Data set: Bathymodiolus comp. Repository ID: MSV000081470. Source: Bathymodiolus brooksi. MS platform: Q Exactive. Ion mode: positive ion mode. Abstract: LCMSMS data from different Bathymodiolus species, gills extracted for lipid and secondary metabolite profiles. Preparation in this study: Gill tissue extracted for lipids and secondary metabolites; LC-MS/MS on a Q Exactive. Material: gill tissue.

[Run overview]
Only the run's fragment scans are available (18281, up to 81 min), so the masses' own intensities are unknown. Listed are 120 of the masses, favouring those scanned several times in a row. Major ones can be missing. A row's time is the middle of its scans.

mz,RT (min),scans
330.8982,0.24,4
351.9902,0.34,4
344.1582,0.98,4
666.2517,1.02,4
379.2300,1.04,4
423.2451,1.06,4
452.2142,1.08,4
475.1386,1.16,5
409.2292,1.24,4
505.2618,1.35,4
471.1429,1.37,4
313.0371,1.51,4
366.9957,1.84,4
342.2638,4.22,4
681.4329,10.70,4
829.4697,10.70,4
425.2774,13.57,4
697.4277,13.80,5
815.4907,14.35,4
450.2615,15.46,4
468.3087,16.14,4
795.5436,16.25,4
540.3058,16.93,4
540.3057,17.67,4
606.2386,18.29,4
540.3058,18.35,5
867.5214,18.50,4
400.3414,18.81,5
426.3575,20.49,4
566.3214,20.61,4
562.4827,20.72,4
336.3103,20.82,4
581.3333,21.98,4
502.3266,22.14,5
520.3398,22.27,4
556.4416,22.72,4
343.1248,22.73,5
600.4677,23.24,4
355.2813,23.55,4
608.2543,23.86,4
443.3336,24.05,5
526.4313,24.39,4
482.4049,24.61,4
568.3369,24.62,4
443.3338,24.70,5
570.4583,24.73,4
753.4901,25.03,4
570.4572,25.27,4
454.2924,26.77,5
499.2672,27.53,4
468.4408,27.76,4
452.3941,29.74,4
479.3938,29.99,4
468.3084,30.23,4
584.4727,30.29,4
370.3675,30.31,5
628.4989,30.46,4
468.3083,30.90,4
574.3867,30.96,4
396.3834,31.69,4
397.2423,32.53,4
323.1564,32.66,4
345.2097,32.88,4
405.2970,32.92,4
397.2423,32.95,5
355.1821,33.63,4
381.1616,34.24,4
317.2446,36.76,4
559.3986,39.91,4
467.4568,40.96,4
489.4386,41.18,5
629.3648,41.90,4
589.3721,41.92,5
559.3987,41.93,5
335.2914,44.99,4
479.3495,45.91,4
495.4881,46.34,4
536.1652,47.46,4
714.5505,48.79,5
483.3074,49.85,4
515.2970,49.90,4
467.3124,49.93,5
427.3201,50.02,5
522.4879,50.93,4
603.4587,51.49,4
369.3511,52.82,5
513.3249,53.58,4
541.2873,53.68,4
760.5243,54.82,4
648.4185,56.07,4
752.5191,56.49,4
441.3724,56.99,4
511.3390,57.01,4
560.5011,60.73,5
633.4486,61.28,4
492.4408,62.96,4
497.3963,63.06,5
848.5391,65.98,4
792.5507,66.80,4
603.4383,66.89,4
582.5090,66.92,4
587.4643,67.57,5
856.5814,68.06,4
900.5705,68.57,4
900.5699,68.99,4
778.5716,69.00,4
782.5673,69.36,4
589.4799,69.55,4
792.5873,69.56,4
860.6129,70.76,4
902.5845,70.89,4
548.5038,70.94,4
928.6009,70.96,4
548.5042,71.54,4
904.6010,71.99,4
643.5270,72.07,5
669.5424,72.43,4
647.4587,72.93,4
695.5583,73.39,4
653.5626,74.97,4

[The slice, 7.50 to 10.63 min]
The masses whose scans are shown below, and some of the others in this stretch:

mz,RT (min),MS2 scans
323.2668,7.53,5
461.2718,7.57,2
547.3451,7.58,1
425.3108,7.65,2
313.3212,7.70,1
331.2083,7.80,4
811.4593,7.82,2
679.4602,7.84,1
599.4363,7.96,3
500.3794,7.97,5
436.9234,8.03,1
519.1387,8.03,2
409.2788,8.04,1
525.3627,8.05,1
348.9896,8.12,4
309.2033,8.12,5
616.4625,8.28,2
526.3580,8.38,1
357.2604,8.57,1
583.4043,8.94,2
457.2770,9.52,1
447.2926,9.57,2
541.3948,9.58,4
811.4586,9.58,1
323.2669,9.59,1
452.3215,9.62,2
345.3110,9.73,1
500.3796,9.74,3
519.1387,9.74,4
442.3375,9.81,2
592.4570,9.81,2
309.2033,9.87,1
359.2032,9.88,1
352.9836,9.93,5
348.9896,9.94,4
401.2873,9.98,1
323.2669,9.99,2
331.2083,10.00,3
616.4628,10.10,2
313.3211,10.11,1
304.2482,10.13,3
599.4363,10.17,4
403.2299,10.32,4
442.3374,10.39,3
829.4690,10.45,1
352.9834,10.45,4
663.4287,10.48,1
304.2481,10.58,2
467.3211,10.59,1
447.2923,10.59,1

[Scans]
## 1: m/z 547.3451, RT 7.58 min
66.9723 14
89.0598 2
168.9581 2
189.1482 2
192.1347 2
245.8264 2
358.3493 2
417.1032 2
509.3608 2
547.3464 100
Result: Tentative composition C26H52NaO10+. This ion alone may not settle the call.

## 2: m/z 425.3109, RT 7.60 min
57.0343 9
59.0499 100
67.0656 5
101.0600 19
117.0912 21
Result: Likely PPG (7), CC(O)COC(C)COC(C)COC(C)COC(C)COC(C)COC(C)CO (C21H44O8, [M+H]+). Confidence 0.72. Likely class: Organooxygen compounds.
Peaks:
  57.0343: C3H5O+
  59.0499: C3H7O+
  101.0600: C5H9O2+
  117.0912: C6H13O2+
Possible structures for C21H44O8 [M+H]+ (probability):
  PPG (7), CC(O)COC(C)COC(C)COC(C)COC(C)COC(C)COC(C)CO (0.72)
  none of these (0.28)

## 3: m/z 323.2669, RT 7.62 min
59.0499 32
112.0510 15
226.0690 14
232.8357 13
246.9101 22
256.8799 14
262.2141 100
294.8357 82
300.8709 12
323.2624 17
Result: Tentative composition C17H36N2NaO2+. Much of the strong signal is not assigned to this ion.

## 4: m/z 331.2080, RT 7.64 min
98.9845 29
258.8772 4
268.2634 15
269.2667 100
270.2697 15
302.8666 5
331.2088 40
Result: Tentative composition C15H32NaO6+. This ion alone may not settle the call. Much of the strong signal is not assigned to this ion.

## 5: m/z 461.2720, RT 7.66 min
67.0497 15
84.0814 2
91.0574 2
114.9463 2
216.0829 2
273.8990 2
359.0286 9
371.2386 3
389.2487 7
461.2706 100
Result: Likely siloxane background ion. This scan alone may not settle the call. Confidence 0.93.

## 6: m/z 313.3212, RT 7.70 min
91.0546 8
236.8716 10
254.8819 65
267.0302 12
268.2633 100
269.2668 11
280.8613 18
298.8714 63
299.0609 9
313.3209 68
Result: Likely N-[3-(dimethylamino)propyl]tetradecanamide, CCCCCCCCCCCCCC(=O)NCCCN(C)C or a close isomer (C19H40N2O, [M+H]+).

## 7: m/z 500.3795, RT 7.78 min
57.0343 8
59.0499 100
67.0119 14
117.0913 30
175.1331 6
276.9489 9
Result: Likely PPG (8), CC(O)COC(C)COC(C)COC(C)COC(C)COC(C)COC(C)COC(C)CO (C24H50O9, [M+NH4]+). Confidence 0.70. Likely class: Organooxygen compounds.
Peaks:
  57.0343: C3H5O+
  59.0499: C3H7O+
  117.0913: C6H13O2+
  175.1331: C9H19O3+
Possible structures for C24H50O9 [M+NH4]+ (probability):
  PPG (8), CC(O)COC(C)COC(C)COC(C)COC(C)COC(C)COC(C)COC(C)CO (0.70)
  CC(O)COC(C)COC(C)COC(C)COCC(C)OCC(C)OCC(C)OCC(C)O (0.06)
  none of these (0.24)

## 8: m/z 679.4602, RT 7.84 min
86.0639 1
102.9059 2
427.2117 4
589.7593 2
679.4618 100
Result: The ion is C33H68NaO12+. This ion alone may not settle the call.

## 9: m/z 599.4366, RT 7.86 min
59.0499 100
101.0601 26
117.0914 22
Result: [M+H]+ of C30H62O11; a weak lead is CC(O)COC(C)COC(C)COC(C)COC(C)COCC(C)OCC(C)OCC(C)OCC(C)OCC(C)O or something close to it. Confidence 0.52. Likely class: Organooxygen compounds.
Peaks:
  59.0499: C3H7O+
  101.0601: C5H9O2+
  117.0914: C6H13O2+

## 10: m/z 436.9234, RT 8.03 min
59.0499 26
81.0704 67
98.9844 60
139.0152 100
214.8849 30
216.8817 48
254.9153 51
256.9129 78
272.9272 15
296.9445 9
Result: Likely inorganic or metal-containing ion. Confidence 0.80.

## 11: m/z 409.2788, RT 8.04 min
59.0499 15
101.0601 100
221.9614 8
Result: Formula candidates: C20H41O8+ 0.21. Fragments with one fitting formula: 101.0601 C5H9O2+.

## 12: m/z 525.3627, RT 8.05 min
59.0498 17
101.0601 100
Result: Tentative composition C26H53O10+. Confidence 0.89.
Peaks:
  59.0498: C3H7O+
  101.0601: C5H9O2+
Possible structures for C26H52O10 [M+H]+ (probability):
  CC(=O)OCCCOCCCOCCCOCCCOCCCOCCCOCCCOCCCO (0.14)
  none of these (0.86)

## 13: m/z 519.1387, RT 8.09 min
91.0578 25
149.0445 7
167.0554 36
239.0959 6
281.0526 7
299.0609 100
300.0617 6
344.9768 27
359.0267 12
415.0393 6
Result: Likely siloxane background ion. Confidence 0.95.

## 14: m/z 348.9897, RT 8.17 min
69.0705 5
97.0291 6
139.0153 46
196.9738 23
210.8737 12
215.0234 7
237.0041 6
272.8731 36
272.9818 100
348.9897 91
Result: The ion is C9H18Cl3NaO4P+. This scan alone may not settle the call.

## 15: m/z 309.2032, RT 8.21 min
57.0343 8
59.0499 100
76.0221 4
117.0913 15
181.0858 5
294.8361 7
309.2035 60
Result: Tentatively 2,2,4-Trimethyl-1,3-pentadienol diisobutyrate, CC(C)C(=O)OCC(C)(C)C(OC(=O)C(C)C)C(C)C (C16H30O4, [M+Na]+). Confidence 0.51.
Peaks:
  57.0343: C3H5O+
  59.0499: C3H7O+
  117.0913: C6H13O2+
  309.2035: C16H30NaO4+ (precursor)
Possible structures for C16H30O4 [M+Na]+ (probability):
  2,2,4-Trimethyl-1,3-pentadienol diisobutyrate, CC(C)C(=O)OCC(C)(C)C(OC(=O)C(C)C)C(C)C (0.51)
  none of these (0.49)

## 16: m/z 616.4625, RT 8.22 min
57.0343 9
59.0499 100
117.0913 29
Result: Tentatively PPG (10), CC(O)COC(C)COC(C)COC(C)COC(C)COC(C)COC(C)COC(C)COC(C)COC(C)CO (C30H62O11, [M+NH4]+). Confidence 0.58. Likely class: Organooxygen compounds.
Peaks:
  57.0343: C3H5O+
  59.0499: C3H7O+
  117.0913: C6H13O2+
Possible structures for C30H62O11 [M+NH4]+ (probability):
  PPG (10), CC(O)COC(C)COC(C)COC(C)COC(C)COC(C)COC(C)COC(C)COC(C)COC(C)CO (0.58)
  CC(O)COC(C)COC(C)COC(C)COC(C)COCC(C)OCC(C)OCC(C)OCC(C)OCC(C)O (0.06)
  none of these (0.36)

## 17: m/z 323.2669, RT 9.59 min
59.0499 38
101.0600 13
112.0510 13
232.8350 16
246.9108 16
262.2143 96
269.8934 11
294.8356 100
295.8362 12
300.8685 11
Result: Fragments with one fitting formula: 112.0510 C4H6N3O+, 101.0600 C5H9O2+.

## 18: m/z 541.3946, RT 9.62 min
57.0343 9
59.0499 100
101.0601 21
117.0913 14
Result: Likely PPG (9), CC(O)COC(C)COC(C)COC(C)COC(C)COC(C)COC(C)COC(C)COC(C)CO (C27H56O10, [M+H]+). Confidence 0.71. Likely class: Organooxygen compounds.
Peaks:
  57.0343: C3H5O+
  59.0499: C3H7O+
  101.0601: C5H9O2+
  117.0913: C6H13O2+
Possible structures for C27H56O10 [M+H]+ (probability):
  PPG (9), CC(O)COC(C)COC(C)COC(C)COC(C)COC(C)COC(C)COC(C)COC(C)CO (0.71)
  none of these (0.29)

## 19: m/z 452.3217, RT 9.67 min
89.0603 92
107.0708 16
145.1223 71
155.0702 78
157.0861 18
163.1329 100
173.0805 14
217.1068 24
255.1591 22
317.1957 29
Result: Tentatively Bis[2-(2-butoxyethoxy)ethyl] hexandioate, CCCCOCCOCCOC(=O)CCCCC(=O)OCCOCCOCCCC (C22H42O8, [M+NH4]+). Confidence 0.70.
Peaks:
  89.0603: C4H9O2+
  107.0708: C4H11O3+
  145.1223: C8H17O2+
  155.0702: C8H11O3+
  157.0861: C8H13O3+
  163.1329: C8H19O3+
  173.0805: C8H13O4+
  217.1068: C10H17O5+
Possible structures for C22H42O8 [M+NH4]+ (probability):
  Bis[2-(2-butoxyethoxy)ethyl] hexandioate, CCCCOCCOCCOC(=O)CCCCC(=O)OCCOCCOCCCC (0.70)
  bis[2-(2-butoxyethoxy)ethyl] 2-propylpropanedioate, CCCCOCCOCCOC(=O)C(CCC)C(=O)OCCOCCOCCCC (0.03)
  none of these (0.27)

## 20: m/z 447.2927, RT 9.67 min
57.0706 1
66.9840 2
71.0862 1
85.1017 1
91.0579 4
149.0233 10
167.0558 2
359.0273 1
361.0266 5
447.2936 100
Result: The ion is C21H44NaO8+. This ion alone may not settle the call.

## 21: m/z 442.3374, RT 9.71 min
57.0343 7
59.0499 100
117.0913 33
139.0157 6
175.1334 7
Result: Likely PPG (7), CC(O)COC(C)COC(C)COC(C)COC(C)COC(C)COC(C)CO (C21H44O8, [M+NH4]+). Confidence 0.84. Likely class: Organooxygen compounds.
Peaks:
  57.0343: C3H5O+
  59.0499: C3H7O+
  117.0913: C6H13O2+
  175.1334: C9H19O3+
Possible structures for C21H44O8 [M+NH4]+ (probability):
  PPG (7), CC(O)COC(C)COC(C)COC(C)COC(C)COC(C)COC(C)CO (0.84)
  CC(O)COCC(C)OCC(C)OCC(C)OCC(C)OCC(C)OCC(C)O (0.03)
  none of these (0.13)

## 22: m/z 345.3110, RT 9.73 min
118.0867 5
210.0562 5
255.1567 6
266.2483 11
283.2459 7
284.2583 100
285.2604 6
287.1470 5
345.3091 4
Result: Formula candidates: C19H41N2O3+ 0.43. Fragments with one fitting formula: 118.0867 C5H12NO2+.

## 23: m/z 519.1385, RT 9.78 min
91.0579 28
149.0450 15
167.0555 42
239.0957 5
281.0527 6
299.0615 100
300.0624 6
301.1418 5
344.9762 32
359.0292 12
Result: Likely siloxane background ion. Confidence 0.95.

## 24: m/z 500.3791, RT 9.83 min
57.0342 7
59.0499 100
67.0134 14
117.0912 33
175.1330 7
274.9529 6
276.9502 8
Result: Tentatively PPG (8), CC(O)COC(C)COC(C)COC(C)COC(C)COC(C)COC(C)COC(C)CO (C24H50O9, [M+NH4]+). Confidence 0.70. Likely class: Organooxygen compounds.
Peaks:
  57.0342: C3H5O+
  59.0499: C3H7O+
  117.0912: C6H13O2+
  175.1330: C9H19O3+
Possible structures for C24H50O9 [M+NH4]+ (probability):
  PPG (8), CC(O)COC(C)COC(C)COC(C)COC(C)COC(C)COC(C)COC(C)CO (0.70)
  CC(O)COC(C)COC(C)COC(C)COCC(C)OCC(C)OCC(C)OCC(C)O (0.06)
  none of these (0.24)

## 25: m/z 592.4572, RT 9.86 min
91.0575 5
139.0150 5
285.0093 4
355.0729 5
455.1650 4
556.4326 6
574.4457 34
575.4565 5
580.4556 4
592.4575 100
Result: Tentative composition C35H62NO6+.

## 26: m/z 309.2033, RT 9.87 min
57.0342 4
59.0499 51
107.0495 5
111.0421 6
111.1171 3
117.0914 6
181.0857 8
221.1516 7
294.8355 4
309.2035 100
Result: Tentatively 2,2,4-Trimethyl-1,3-pentadienol diisobutyrate, CC(C)C(=O)OCC(C)(C)C(OC(=O)C(C)C)C(C)C (C16H30O4, [M+Na]+). Confidence 0.52.
Peaks:
  57.0342: C3H5O+
  59.0499: C3H7O+
  107.0495: C7H7O+
  111.0421: C4H8NaO2+
  111.1171: C8H15+
  117.0914: C6H13O2+
  221.1516: C12H22NaO2+ (C4H8O2 lost)
  309.2035: C16H30NaO4+ (precursor)
Possible structures for C16H30O4 [M+Na]+ (probability):
  2,2,4-Trimethyl-1,3-pentadienol diisobutyrate, CC(C)C(=O)OCC(C)(C)C(OC(=O)C(C)C)C(C)C (0.52)
  none of these (0.48)

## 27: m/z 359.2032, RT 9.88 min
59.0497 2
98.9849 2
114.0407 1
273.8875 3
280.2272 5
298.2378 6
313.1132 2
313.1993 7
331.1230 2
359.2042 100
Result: Precursor loses CH2O2 to 313.1993. Fragments with one fitting formula: 59.0497 C3H7O+.

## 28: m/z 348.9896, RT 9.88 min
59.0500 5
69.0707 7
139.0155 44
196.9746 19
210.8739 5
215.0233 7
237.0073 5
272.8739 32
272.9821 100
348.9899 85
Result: Likely Tris(1-chloro-2-propyl)phosphate, CC(CCl)OP(=O)(OC(C)CCl)OC(C)CCl or a close isomer (C9H18Cl3O4P, [M+Na]+). Confidence 0.79. Likely class: Organic phosphoric acids and derivatives.
Peaks:
  59.0500: C3H7O+
  69.0707: C5H9+
  348.9899: C9H18Cl3NaO4P+ (precursor)
Possible structures for C9H18Cl3O4P [M+Na]+ (probability):
  Tris(1-chloro-2-propyl)phosphate, CC(CCl)OP(=O)(OC(C)CCl)OC(C)CCl (0.46)
  Tris(3-chloropropyl) phosphate, O=P(OCCCCl)(OCCCCl)OCCCCl (0.09)
  Tris(2-chloropropyl) phosphate, CC(Cl)COP(=O)(OCC(C)Cl)OCC(C)Cl (0.06)
  bis(1-chloropropan-2-yl) 2-chloropropyl phosphate, CC(Cl)COP(=O)(OC(C)CCl)OC(C)CCl (0.05)
  none of these (0.34)

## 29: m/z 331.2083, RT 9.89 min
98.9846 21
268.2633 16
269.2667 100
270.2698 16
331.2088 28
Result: Tentative composition C15H32NaO6+. This ion alone may not settle the call. Much of the strong signal is not assigned to this ion.

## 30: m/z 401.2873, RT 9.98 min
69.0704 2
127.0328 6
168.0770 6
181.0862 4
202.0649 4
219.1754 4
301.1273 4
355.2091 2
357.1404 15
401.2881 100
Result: Fragments with one fitting formula: 168.0770 C7H10N3O2+, 69.0704 C5H9+.

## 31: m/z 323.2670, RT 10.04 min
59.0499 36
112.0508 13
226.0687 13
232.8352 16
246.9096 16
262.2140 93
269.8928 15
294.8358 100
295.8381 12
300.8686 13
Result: Tentative composition C17H36N2NaO2+. Much of the strong signal is not assigned to this ion.

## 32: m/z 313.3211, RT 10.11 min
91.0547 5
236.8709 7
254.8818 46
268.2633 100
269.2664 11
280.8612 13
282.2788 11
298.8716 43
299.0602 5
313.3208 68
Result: Likely N-[3-(dimethylamino)propyl]tetradecanamide, CCCCCCCCCCCCCC(=O)NCCCN(C)C or a close isomer (C19H40N2O, [M+H]+).

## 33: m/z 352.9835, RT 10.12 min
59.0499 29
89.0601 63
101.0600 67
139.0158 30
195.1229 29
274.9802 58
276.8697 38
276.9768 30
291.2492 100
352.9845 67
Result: Fragments with one fitting formula: 101.0600 C5H9O2+, 89.0601 C4H9O2+. Commonly read as 89.0601 (polyethylene glycol unit), though other structures fit.

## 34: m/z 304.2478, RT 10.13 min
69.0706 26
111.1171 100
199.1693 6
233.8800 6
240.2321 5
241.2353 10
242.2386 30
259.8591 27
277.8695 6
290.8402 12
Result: Tentatively 2,2,4-Trimethyl-1,3-pentadienol diisobutyrate, CC(C)C(=O)OCC(C)(C)C(OC(=O)C(C)C)C(C)C (C16H30O4, [M+NH4]+). Confidence 0.69.
Peaks:
  69.0706: C5H9+
  111.1171: C8H15+
  199.1693: C12H23O2+
  240.2321: C15H30NO+ (CH2O2 + H2O lost)
Possible structures for C16H30O4 [M+NH4]+ (probability):
  2,2,4-Trimethyl-1,3-pentadienol diisobutyrate, CC(C)C(=O)OCC(C)(C)C(OC(=O)C(C)C)C(C)C (0.69)
  (3-butanoyloxy-2,2,4-trimethylpentyl) butanoate, CCCC(=O)OCC(C)(C)C(OC(=O)CCC)C(C)C (0.05)
  none of these (0.26)

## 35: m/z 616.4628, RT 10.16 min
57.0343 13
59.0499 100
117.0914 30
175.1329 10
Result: Tentatively PPG (10), CC(O)COC(C)COC(C)COC(C)COC(C)COC(C)COC(C)COC(C)COC(C)COC(C)CO (C30H62O11, [M+NH4]+). Confidence 0.58. Likely class: Organooxygen compounds.
Peaks:
  57.0343: C3H5O+
  59.0499: C3H7O+
  117.0914: C6H13O2+
  175.1329: C9H19O3+
Possible structures for C30H62O11 [M+NH4]+ (probability):
  PPG (10), CC(O)COC(C)COC(C)COC(C)COC(C)COC(C)COC(C)COC(C)COC(C)COC(C)CO (0.58)
  CC(O)COC(C)COC(C)COC(C)COC(C)COCC(C)OCC(C)OCC(C)OCC(C)OCC(C)O (0.06)
  none of these (0.36)

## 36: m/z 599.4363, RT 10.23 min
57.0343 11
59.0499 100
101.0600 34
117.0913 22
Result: [M+H]+ of C30H62O11; a weak lead is CC(O)COC(C)COC(C)COC(C)COC(C)COCC(C)OCC(C)OCC(C)OCC(C)OCC(C)O or something close to it. Confidence 0.52. Likely class: Organooxygen compounds.
Peaks:
  57.0343: C3H5O+
  59.0499: C3H7O+
  101.0600: C5H9O2+
  117.0913: C6H13O2+

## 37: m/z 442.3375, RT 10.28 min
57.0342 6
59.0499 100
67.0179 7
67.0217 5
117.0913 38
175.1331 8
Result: Likely PPG (7), CC(O)COC(C)COC(C)COC(C)COC(C)COC(C)COC(C)CO (C21H44O8, [M+NH4]+). Confidence 0.84. Likely class: Organooxygen compounds.
Peaks:
  57.0342: C3H5O+
  59.0499: C3H7O+
  67.0179: C4H3O+
  117.0913: C6H13O2+
  175.1331: C9H19O3+
Possible structures for C21H44O8 [M+NH4]+ (probability):
  PPG (7), CC(O)COC(C)COC(C)COC(C)COC(C)COC(C)COC(C)CO (0.84)
  CC(O)COCC(C)OCC(C)OCC(C)OCC(C)OCC(C)OCC(C)O (0.03)
  none of these (0.13)

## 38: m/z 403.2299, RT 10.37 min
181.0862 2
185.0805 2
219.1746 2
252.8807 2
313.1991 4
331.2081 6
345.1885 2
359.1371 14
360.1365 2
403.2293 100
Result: No annotation.

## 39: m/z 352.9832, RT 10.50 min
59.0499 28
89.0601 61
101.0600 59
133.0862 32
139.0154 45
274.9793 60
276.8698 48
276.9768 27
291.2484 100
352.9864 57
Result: Fragments with one fitting formula: 133.0862 C6H13O3+, 101.0600 C5H9O2+, 89.0601 C4H9O2+. Commonly read as 133.0862 (polyethylene glycol unit), 89.0601 (polyethylene glycol unit), though other structures fit.

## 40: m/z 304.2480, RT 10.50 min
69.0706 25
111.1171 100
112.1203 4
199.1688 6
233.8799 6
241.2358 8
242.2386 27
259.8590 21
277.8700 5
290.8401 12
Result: Tentatively 2,2,4-Trimethyl-1,3-pentadienol diisobutyrate, CC(C)C(=O)OCC(C)(C)C(OC(=O)C(C)C)C(C)C (C16H30O4, [M+NH4]+). Confidence 0.69.
Peaks:
  69.0706: C5H9+
  111.1171: C8H15+
Possible structures for C16H30O4 [M+NH4]+ (probability):
  2,2,4-Trimethyl-1,3-pentadienol diisobutyrate, CC(C)C(=O)OCC(C)(C)C(OC(=O)C(C)C)C(C)C (0.69)
  (3-butanoyloxy-2,2,4-trimethylpentyl) butanoate, CCCC(=O)OCC(C)(C)C(OC(=O)CCC)C(C)C (0.05)
  none of these (0.26)

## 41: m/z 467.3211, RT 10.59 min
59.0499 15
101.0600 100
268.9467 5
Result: Tentative composition C23H47O9+. Confidence 0.52.
Peaks:
  59.0499: C3H7O+
  101.0600: C5H9O2+
Possible structures for C23H46O9 [M+H]+ (probability):
  CC(=O)OC(C)COC(C)COC(C)COC(C)COC(C)COC(C)COC(C)CO (in silico) (0.11)
  none of these (0.89)

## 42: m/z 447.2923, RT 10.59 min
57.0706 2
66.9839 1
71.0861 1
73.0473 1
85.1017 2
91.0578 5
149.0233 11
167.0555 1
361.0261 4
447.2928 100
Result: The ion is C21H44NaO8+. This ion alone may not settle the call.

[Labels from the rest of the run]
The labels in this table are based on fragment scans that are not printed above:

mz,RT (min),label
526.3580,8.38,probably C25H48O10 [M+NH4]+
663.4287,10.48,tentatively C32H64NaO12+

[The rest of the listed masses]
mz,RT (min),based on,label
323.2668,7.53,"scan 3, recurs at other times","tentatively C17H36N2NaO2+ (the spectrum may be mixed) (perhaps background, or a peak's tail)"
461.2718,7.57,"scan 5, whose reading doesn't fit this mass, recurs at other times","unknown (perhaps background, or a peak's tail)"
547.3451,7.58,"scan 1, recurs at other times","tentatively C26H52NaO10+ (perhaps background, or a peak's tail)"
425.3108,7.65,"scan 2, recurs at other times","likely PPG (7), C21H44O8 [M+H]+, usually a lab contaminant (perhaps background, or a peak's tail)"
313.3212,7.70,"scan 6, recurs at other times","likely N-[3-(dimethylamino)propyl]tetradecanamide or an isomer, C19H40N2O [M+H]+, usually a lab contaminant (perhaps background, or a peak's tail)"
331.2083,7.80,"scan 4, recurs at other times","tentatively C15H32NaO6+ (the spectrum may be mixed) (perhaps background, or a peak's tail)"
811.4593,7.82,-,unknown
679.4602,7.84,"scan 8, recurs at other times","probably C33H68NaO12+ (perhaps background, or a peak's tail)"
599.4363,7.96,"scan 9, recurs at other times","tentatively CC(O)COC(C)COC(C)COC(C)COC(C)COCC(C)OCC(C)OCC(C)OCC(C)OCC(C)O or an isomer, C30H62O11 [M+H]+, usually a lab contaminant (perhaps background, or a peak's tail)"
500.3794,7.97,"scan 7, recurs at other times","likely PPG (8), C24H50O9 [M+NH4]+, usually a lab contaminant (perhaps background, or a peak's tail)"
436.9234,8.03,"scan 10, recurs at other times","probably an inorganic or metal-containing ion (perhaps background, or a peak's tail)"
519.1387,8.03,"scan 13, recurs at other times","probably a siloxane background ion (perhaps background, or a peak's tail)"
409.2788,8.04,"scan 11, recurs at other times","unknown (perhaps background, or a peak's tail)"
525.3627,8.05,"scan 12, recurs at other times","tentatively C26H53O10+ (perhaps background, or a peak's tail)"
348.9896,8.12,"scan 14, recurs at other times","probably C9H18Cl3NaO4P+ (perhaps background, or a peak's tail)"
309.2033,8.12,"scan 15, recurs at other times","tentatively 2,2,4-Trimethyl-1,3-pentadienol diisobutyrate, C16H30O4 [M+Na]+, usually a lab contaminant (perhaps background, or a peak's tail)"
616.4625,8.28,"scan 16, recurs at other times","tentatively PPG (10), C30H62O11 [M+NH4]+, usually a lab contaminant (perhaps background, or a peak's tail)"
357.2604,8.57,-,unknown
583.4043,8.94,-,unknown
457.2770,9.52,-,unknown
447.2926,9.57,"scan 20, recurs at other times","probably C21H44NaO8+ (perhaps background, or a peak's tail)"
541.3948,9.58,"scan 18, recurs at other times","likely PPG (9), C27H56O10 [M+H]+, usually a lab contaminant (perhaps background, or a peak's tail)"
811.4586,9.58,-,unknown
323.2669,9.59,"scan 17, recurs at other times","unknown (perhaps background, or a peak's tail)"
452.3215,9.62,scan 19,"tentatively Bis[2-(2-butoxyethoxy)ethyl] hexandioate, C22H42O8 [M+NH4]+, usually a lab contaminant"
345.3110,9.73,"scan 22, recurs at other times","unknown (perhaps background, or a peak's tail)"
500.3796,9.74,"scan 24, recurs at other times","tentatively PPG (8), C24H50O9 [M+NH4]+, usually a lab contaminant (perhaps background, or a peak's tail)"
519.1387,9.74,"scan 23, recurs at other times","probably a siloxane background ion (perhaps background, or a peak's tail)"
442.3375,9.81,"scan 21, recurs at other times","likely PPG (7), C21H44O8 [M+NH4]+, usually a lab contaminant (perhaps background, or a peak's tail)"
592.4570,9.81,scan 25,tentatively C35H62NO6+
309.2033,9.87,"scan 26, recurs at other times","tentatively 2,2,4-Trimethyl-1,3-pentadienol diisobutyrate, C16H30O4 [M+Na]+, usually a lab contaminant (perhaps background, or a peak's tail)"
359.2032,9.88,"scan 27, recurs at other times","unknown (perhaps background, or a peak's tail)"
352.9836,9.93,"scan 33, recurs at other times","unknown (perhaps background, or a peak's tail)"
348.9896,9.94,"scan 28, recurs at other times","likely Tris(1-chloro-2-propyl)phosphate or an isomer, C9H18Cl3O4P [M+Na]+, usually a lab contaminant (perhaps background, or a peak's tail)"
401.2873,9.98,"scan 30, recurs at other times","unknown (perhaps background, or a peak's tail)"
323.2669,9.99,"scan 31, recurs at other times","tentatively C17H36N2NaO2+ (the spectrum may be mixed) (perhaps background, or a peak's tail)"
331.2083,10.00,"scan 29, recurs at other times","tentatively C15H32NaO6+ (the spectrum may be mixed) (perhaps background, or a peak's tail)"
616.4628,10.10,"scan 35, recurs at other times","tentatively PPG (10), C30H62O11 [M+NH4]+, usually a lab contaminant (perhaps background, or a peak's tail)"
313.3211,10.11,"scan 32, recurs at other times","likely N-[3-(dimethylamino)propyl]tetradecanamide or an isomer, C19H40N2O [M+H]+, usually a lab contaminant (perhaps background, or a peak's tail)"
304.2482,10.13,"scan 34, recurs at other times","tentatively 2,2,4-Trimethyl-1,3-pentadienol diisobutyrate, C16H30O4 [M+NH4]+, usually a lab contaminant (perhaps background, or a peak's tail)"
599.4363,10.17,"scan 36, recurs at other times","tentatively CC(O)COC(C)COC(C)COC(C)COC(C)COCC(C)OCC(C)OCC(C)OCC(C)OCC(C)O or an isomer, C30H62O11 [M+H]+, usually a lab contaminant (perhaps background, or a peak's tail)"
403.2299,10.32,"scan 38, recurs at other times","unknown (perhaps background, or a peak's tail)"
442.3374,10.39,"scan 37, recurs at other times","likely PPG (7), C21H44O8 [M+NH4]+, usually a lab contaminant (perhaps background, or a peak's tail)"
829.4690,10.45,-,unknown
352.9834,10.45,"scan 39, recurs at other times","unknown (perhaps background, or a peak's tail)"
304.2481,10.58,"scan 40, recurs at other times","tentatively 2,2,4-Trimethyl-1,3-pentadienol diisobutyrate, C16H30O4 [M+NH4]+, usually a lab contaminant (perhaps background, or a peak's tail)"
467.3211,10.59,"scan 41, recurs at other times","tentatively C23H47O9+ (perhaps background, or a peak's tail)"
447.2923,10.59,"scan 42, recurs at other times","probably C21H44NaO8+ (perhaps background, or a peak's tail)"